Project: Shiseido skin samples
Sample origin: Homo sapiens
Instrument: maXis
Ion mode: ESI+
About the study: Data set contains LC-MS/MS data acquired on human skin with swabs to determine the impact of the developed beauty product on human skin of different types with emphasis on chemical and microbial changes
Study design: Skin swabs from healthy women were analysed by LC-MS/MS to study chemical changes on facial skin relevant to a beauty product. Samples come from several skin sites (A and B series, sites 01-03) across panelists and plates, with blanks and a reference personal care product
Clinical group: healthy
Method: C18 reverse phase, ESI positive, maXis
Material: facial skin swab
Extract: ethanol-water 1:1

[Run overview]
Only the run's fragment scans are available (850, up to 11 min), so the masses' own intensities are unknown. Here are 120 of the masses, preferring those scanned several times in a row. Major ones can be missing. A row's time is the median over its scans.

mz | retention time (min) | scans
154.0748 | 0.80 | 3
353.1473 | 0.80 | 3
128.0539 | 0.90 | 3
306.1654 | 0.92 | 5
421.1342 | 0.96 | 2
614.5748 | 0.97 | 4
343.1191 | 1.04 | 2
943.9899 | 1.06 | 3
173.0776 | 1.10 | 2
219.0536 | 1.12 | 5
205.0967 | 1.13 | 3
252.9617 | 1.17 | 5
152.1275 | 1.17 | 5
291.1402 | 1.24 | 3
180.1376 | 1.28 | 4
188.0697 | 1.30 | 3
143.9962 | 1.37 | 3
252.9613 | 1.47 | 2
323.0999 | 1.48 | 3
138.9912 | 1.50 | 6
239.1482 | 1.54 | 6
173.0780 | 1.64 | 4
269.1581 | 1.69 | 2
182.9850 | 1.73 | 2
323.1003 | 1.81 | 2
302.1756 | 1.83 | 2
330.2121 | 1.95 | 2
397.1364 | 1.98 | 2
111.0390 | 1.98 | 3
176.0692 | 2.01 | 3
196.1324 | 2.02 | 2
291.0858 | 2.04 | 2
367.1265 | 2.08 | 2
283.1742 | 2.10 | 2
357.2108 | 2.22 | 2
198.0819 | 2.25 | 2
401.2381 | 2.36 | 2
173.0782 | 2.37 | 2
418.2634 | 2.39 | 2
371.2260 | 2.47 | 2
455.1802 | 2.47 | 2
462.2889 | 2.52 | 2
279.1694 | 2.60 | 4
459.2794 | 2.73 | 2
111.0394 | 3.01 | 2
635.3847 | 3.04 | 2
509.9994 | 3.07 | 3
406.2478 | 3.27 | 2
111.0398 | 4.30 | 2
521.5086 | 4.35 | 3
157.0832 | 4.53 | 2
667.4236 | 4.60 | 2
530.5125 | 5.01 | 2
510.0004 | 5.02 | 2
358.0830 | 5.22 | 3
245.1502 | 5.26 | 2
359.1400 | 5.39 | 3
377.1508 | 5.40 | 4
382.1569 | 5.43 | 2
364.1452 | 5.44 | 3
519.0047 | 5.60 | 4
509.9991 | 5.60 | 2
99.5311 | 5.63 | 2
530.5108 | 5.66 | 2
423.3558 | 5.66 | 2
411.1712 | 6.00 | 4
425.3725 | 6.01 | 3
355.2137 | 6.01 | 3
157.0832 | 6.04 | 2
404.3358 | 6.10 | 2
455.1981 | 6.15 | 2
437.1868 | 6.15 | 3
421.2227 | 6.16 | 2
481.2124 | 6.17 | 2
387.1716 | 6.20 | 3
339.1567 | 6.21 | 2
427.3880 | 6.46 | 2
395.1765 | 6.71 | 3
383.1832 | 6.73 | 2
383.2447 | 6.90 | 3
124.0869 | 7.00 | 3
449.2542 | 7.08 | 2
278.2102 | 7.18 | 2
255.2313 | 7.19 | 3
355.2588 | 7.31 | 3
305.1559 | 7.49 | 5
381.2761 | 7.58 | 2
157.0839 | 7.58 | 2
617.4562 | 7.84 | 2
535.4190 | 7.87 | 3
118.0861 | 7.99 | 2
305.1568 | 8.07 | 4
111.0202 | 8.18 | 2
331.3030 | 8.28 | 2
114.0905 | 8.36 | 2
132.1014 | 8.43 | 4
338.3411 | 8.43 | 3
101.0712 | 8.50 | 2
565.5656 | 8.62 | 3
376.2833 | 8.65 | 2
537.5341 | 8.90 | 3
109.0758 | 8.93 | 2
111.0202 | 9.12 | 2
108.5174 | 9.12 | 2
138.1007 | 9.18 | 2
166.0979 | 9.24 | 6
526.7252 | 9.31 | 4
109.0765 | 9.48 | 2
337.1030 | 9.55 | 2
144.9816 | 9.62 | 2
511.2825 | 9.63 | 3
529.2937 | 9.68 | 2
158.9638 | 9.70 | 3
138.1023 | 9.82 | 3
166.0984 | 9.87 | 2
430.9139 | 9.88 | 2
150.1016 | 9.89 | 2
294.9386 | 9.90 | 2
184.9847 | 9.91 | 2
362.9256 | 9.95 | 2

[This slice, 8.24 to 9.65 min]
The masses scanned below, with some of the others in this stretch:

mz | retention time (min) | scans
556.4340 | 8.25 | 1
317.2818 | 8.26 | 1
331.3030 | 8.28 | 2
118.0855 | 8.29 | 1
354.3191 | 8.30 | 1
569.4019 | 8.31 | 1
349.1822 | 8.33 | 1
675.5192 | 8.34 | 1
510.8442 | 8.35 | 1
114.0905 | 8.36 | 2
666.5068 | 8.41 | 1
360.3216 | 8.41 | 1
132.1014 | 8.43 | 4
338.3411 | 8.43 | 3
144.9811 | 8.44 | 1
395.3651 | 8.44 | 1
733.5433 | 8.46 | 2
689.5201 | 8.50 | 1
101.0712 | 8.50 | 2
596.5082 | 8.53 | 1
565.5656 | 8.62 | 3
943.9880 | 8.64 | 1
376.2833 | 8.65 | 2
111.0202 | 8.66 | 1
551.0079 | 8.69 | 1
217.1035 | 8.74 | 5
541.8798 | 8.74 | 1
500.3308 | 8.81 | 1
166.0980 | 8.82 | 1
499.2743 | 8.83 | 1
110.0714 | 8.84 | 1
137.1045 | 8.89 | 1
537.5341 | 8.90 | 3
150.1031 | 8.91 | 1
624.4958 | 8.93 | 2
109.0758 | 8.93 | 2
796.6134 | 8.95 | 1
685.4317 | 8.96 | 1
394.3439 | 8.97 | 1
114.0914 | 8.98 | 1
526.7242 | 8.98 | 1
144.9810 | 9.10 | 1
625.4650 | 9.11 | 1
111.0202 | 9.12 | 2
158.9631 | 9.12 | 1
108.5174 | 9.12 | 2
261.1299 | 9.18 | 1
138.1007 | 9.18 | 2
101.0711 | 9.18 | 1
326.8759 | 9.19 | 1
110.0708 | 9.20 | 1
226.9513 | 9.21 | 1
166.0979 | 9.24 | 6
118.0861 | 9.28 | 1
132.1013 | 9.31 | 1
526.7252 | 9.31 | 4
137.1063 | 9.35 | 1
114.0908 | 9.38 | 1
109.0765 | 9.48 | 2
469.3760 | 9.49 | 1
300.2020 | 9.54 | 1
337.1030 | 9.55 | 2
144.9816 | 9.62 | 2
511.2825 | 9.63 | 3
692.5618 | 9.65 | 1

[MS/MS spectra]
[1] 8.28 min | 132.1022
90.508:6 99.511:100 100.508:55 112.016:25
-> Composition C6H14NO2+; not identified further. This scan alone may not settle the call. Some main peaks are unassigned, so the spectrum may be mixed.

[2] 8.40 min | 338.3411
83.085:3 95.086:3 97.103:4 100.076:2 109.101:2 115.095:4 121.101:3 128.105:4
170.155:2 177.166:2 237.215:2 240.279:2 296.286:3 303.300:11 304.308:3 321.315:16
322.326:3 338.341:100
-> Ion C22H44NO+, likely [M+H]+ of C22H43NO; structure open.
Assigned peaks:
- 338.341 C22H44NO+ (precursor)
- 321.315 C22H41O+ loss of NH3
- 177.166 C13H21+
- 170.155 C10H20NO+
- 128.105 C7H14NO+
- 121.101 C9H13+
- 109.101 C8H13+
- 100.076 C5H10NO+
- 97.103 C7H13+
- 95.086 C7H11+
- 83.085 C6H11+

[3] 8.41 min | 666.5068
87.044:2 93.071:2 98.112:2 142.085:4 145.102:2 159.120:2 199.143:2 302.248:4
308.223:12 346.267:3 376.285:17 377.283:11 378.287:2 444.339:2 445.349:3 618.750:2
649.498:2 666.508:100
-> By mass alone: 93.071 C7H9+, 87.044 C4H7O2+.

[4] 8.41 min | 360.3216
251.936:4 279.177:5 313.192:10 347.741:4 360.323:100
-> Comes out with scan 2, and the two masses fit one molecule, C22H43NO, as [M+H]+ there and [M+Na]+ here. The ion is then C22H43NNaO+.

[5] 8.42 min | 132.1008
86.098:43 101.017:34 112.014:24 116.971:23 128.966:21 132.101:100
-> Tentative composition C6H14NO2+.

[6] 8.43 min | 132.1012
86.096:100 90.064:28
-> [M+H]+ of C6H13NO2; a weak lead is Leucine, CC(C)CC(N)C(=O)O or something close to it. Class: Carboxylic acids and derivatives. This scan alone may not settle the call.
Assigned peaks:
- 86.096 C5H12N+ loss of CH2O2

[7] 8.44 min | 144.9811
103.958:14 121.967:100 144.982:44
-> Reads as inorganic or metal-containing ion.

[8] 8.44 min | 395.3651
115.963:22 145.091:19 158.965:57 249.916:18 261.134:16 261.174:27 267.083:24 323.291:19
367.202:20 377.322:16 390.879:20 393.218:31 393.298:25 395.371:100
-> Tentative composition C29H47+. This scan alone may not settle the call. Some main peaks are unassigned, so the spectrum may be mixed.

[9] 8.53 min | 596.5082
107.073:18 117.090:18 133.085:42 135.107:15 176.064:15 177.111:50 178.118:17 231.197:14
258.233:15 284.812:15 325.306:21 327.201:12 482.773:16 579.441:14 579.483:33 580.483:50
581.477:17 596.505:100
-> Tentative composition C32H70NO8+.
Assigned peaks:
- 596.505 C32H70NO8+ (precursor)
- 580.483 C31H66NO8+ loss of CH4
- 579.483 C32H67O8+ loss of NH3
- 327.201 C14H31O8+
- 231.197 C13H27O3+
- 117.090 C6H13O2+

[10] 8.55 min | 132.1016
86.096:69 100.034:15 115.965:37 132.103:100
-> Ion C6H14NO2+, likely [M+H]+ of C6H13NO2; structure open. Class: Carboxylic acids and derivatives.
Assigned peaks:
- 132.103 C6H14NO2+ (precursor)
- 86.096 C5H12N+ loss of CH2O2

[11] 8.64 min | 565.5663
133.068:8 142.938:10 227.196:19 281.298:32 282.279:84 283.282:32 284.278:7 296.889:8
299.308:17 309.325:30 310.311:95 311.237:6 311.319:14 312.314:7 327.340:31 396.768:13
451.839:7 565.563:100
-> [M+H]+ of C36H72N2O2; probably N-[2-(hexadecanoylamino)ethyl]octadecanamide, CCCCCCCCCCCCCCCCCC(=O)NCCNC(=O)CCCCCCCCCCCCCCC or a near isomer.
Assigned peaks:
- 565.563 C36H73N2O2+ (precursor)
- 327.340 C20H43N2O+
- 310.311 C20H40NO+
- 309.325 C20H41N2+
- 299.308 C18H39N2O+
- 282.279 C18H36NO+
- 281.298 C18H37N2+

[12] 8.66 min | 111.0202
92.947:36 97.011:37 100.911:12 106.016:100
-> Tentative composition C2H8O3P+. This scan alone may not settle the call.

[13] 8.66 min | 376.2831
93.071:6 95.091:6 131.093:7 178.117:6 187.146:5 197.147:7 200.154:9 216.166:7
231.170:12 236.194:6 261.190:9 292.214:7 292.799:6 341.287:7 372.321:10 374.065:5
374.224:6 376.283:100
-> Tentative composition C23H38NO3+. This scan alone may not settle the call.

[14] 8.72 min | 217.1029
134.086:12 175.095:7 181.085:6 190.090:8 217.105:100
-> Reads as inorganic or metal-containing ion. This scan alone may not settle the call.

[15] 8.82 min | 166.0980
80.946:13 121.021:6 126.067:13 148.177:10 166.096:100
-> Tentative composition C8H12N3O+. This scan alone may not settle the call.

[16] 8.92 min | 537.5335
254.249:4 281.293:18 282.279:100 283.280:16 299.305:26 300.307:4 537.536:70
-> [M+H]+ of C34H68N2O2; a weak lead is N-[2-(hexadecanoylamino)ethyl]hexadecanamide, CCCCCCCCCCCCCCCC(=O)NCCNC(=O)CCCCCCCCCCCCCCC or something close to it. Class: Fatty Acyls.
Assigned peaks:
- 537.536 C34H69N2O2+ (precursor)
- 299.305 C18H39N2O+
- 282.279 C18H36NO+
- 281.293 C18H37N2+
- 254.249 C16H32NO+

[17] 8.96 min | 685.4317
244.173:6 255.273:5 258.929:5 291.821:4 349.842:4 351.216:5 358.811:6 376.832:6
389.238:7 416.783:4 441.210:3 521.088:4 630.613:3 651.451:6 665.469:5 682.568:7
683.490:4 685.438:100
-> Tentative composition C42H63NaO4P+. Another ion of the same compound would help confirm this.

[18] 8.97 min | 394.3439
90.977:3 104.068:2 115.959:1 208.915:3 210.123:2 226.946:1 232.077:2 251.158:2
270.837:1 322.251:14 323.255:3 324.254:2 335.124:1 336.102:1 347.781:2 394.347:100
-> Tentative composition C28H44N+. This scan alone may not settle the call.

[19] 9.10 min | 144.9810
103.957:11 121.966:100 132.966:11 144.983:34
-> Tentative composition C2H7ClO3P+. This scan alone may not settle the call. Some main peaks are unassigned, so the spectrum may be mixed.

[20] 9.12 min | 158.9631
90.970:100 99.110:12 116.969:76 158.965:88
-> Reads as salt cluster ion. This scan alone may not settle the call.

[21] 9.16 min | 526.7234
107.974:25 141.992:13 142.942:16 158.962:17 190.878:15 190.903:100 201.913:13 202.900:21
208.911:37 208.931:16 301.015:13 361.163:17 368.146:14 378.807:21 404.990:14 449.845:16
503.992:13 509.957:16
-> Reads as inorganic or metal-containing ion. This scan alone may not settle the call.

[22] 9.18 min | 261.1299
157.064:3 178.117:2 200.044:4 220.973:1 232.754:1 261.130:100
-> Tentative composition C10H22NaO6+. Another ion of the same compound would help confirm this.

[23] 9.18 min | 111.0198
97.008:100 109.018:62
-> Tentative composition C2H8O3P+. This scan alone may not settle the call.

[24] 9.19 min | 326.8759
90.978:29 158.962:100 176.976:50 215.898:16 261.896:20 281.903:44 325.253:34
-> Reads as inorganic or metal-containing ion. This scan alone may not settle the call.

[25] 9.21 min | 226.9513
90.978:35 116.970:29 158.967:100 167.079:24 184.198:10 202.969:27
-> Reads as salt cluster ion.

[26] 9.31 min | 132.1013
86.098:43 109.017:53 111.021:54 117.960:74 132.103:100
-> Tentative composition C6H14NO2+. Some main peaks are unassigned, so the spectrum may be mixed.

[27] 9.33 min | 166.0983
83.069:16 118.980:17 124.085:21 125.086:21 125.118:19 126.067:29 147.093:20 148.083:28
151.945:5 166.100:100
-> Tentative composition C8H12N3O+. This scan alone may not settle the call.

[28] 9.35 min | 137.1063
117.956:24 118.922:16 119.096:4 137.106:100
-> Tentative composition C8H13N2+. This scan alone may not settle the call.

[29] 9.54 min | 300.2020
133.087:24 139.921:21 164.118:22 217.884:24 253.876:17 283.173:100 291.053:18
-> [M+NH4]+ of C12H26O7, probably Hexaethylene glycol, OCCOCCOCCOCCOCCOCCO. This scan alone may not settle the call.
Chance of each structure for C12H26O7 [M+NH4]+:
- Hexaethylene glycol, OCCOCCOCCOCCOCCOCCO: 0.78
- not listed: 0.22
Assigned peaks:
- 283.173 C12H27O7+ loss of NH3
- 133.087 C6H13O3+ (piece *CCOCCOCCO)

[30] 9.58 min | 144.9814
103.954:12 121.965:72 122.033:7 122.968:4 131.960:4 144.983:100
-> Reads as inorganic or metal-containing ion.

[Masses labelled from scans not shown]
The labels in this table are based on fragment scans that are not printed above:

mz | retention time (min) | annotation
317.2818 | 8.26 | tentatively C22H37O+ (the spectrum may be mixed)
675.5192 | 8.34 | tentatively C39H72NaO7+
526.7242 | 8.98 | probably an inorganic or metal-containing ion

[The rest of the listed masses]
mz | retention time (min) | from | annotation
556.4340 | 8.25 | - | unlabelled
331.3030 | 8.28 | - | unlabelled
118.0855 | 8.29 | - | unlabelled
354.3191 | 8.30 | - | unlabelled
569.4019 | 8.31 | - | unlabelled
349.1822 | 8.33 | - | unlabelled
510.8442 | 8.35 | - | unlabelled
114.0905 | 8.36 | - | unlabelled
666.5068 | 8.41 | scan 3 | unlabelled
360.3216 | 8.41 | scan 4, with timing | probably [M+Na]+ of the molecule that gives 338.3411 (C22H43NO)
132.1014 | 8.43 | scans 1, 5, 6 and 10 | tentatively Leucine or an isomer, C6H13NO2 [M+H]+
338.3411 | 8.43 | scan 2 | probably C22H43NO [M+H]+
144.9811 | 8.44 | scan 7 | probably an inorganic or metal-containing ion
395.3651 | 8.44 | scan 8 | tentatively C29H47+ (the spectrum may be mixed)
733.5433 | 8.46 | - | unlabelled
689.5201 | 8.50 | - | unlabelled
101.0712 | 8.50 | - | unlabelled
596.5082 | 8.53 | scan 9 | tentatively C32H70NO8+
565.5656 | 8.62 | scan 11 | likely N-[2-(hexadecanoylamino)ethyl]octadecanamide or an isomer, C36H72N2O2 [M+H]+, usually a lab contaminant
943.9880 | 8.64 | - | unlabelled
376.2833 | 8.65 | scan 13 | tentatively C23H38NO3+
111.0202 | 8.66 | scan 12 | tentatively C2H8O3P+
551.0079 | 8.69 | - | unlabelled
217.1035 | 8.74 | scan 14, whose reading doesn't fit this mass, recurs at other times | unlabelled (perhaps background, or a peak's tail)
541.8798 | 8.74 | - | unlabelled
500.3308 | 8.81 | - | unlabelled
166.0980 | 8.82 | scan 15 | tentatively C8H12N3O+
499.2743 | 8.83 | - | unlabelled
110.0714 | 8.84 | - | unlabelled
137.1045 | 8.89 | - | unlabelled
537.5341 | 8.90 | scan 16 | tentatively N-[2-(hexadecanoylamino)ethyl]hexadecanamide or an isomer, C34H68N2O2 [M+H]+, usually a lab contaminant
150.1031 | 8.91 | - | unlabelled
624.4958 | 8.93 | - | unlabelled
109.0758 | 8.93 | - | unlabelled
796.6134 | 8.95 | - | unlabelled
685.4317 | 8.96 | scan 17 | tentatively C42H63NaO4P+
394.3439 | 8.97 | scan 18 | tentatively C28H44N+
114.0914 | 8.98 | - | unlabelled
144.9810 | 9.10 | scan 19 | tentatively C2H7ClO3P+ (the spectrum may be mixed)
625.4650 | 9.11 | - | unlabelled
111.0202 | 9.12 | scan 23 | tentatively C2H8O3P+
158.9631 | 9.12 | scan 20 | probably a salt cluster ion
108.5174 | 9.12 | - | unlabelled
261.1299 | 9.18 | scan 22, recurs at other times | tentatively C10H22NaO6+ (perhaps background, or a peak's tail)
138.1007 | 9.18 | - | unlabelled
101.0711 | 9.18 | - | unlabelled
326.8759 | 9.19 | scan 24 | probably an inorganic or metal-containing ion
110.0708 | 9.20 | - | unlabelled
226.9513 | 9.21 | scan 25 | probably a salt cluster ion
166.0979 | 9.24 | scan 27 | tentatively C8H12N3O+
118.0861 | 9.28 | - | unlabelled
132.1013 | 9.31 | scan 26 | tentatively C6H14NO2+ (the spectrum may be mixed)
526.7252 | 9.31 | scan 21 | probably an inorganic or metal-containing ion
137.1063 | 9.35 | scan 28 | tentatively C8H13N2+
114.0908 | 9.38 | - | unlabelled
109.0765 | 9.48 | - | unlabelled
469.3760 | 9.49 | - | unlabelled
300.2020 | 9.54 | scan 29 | likely Hexaethylene glycol, C12H26O7 [M+NH4]+, usually a lab contaminant
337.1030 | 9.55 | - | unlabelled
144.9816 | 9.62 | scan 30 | probably an inorganic or metal-containing ion
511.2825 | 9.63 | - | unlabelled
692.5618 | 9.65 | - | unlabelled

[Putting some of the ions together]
- At 8.43 min, 2 masses probably come from one molecule, C22H43NO: 338.3411 [M+H]+ and 360.3216 [M+Na]+.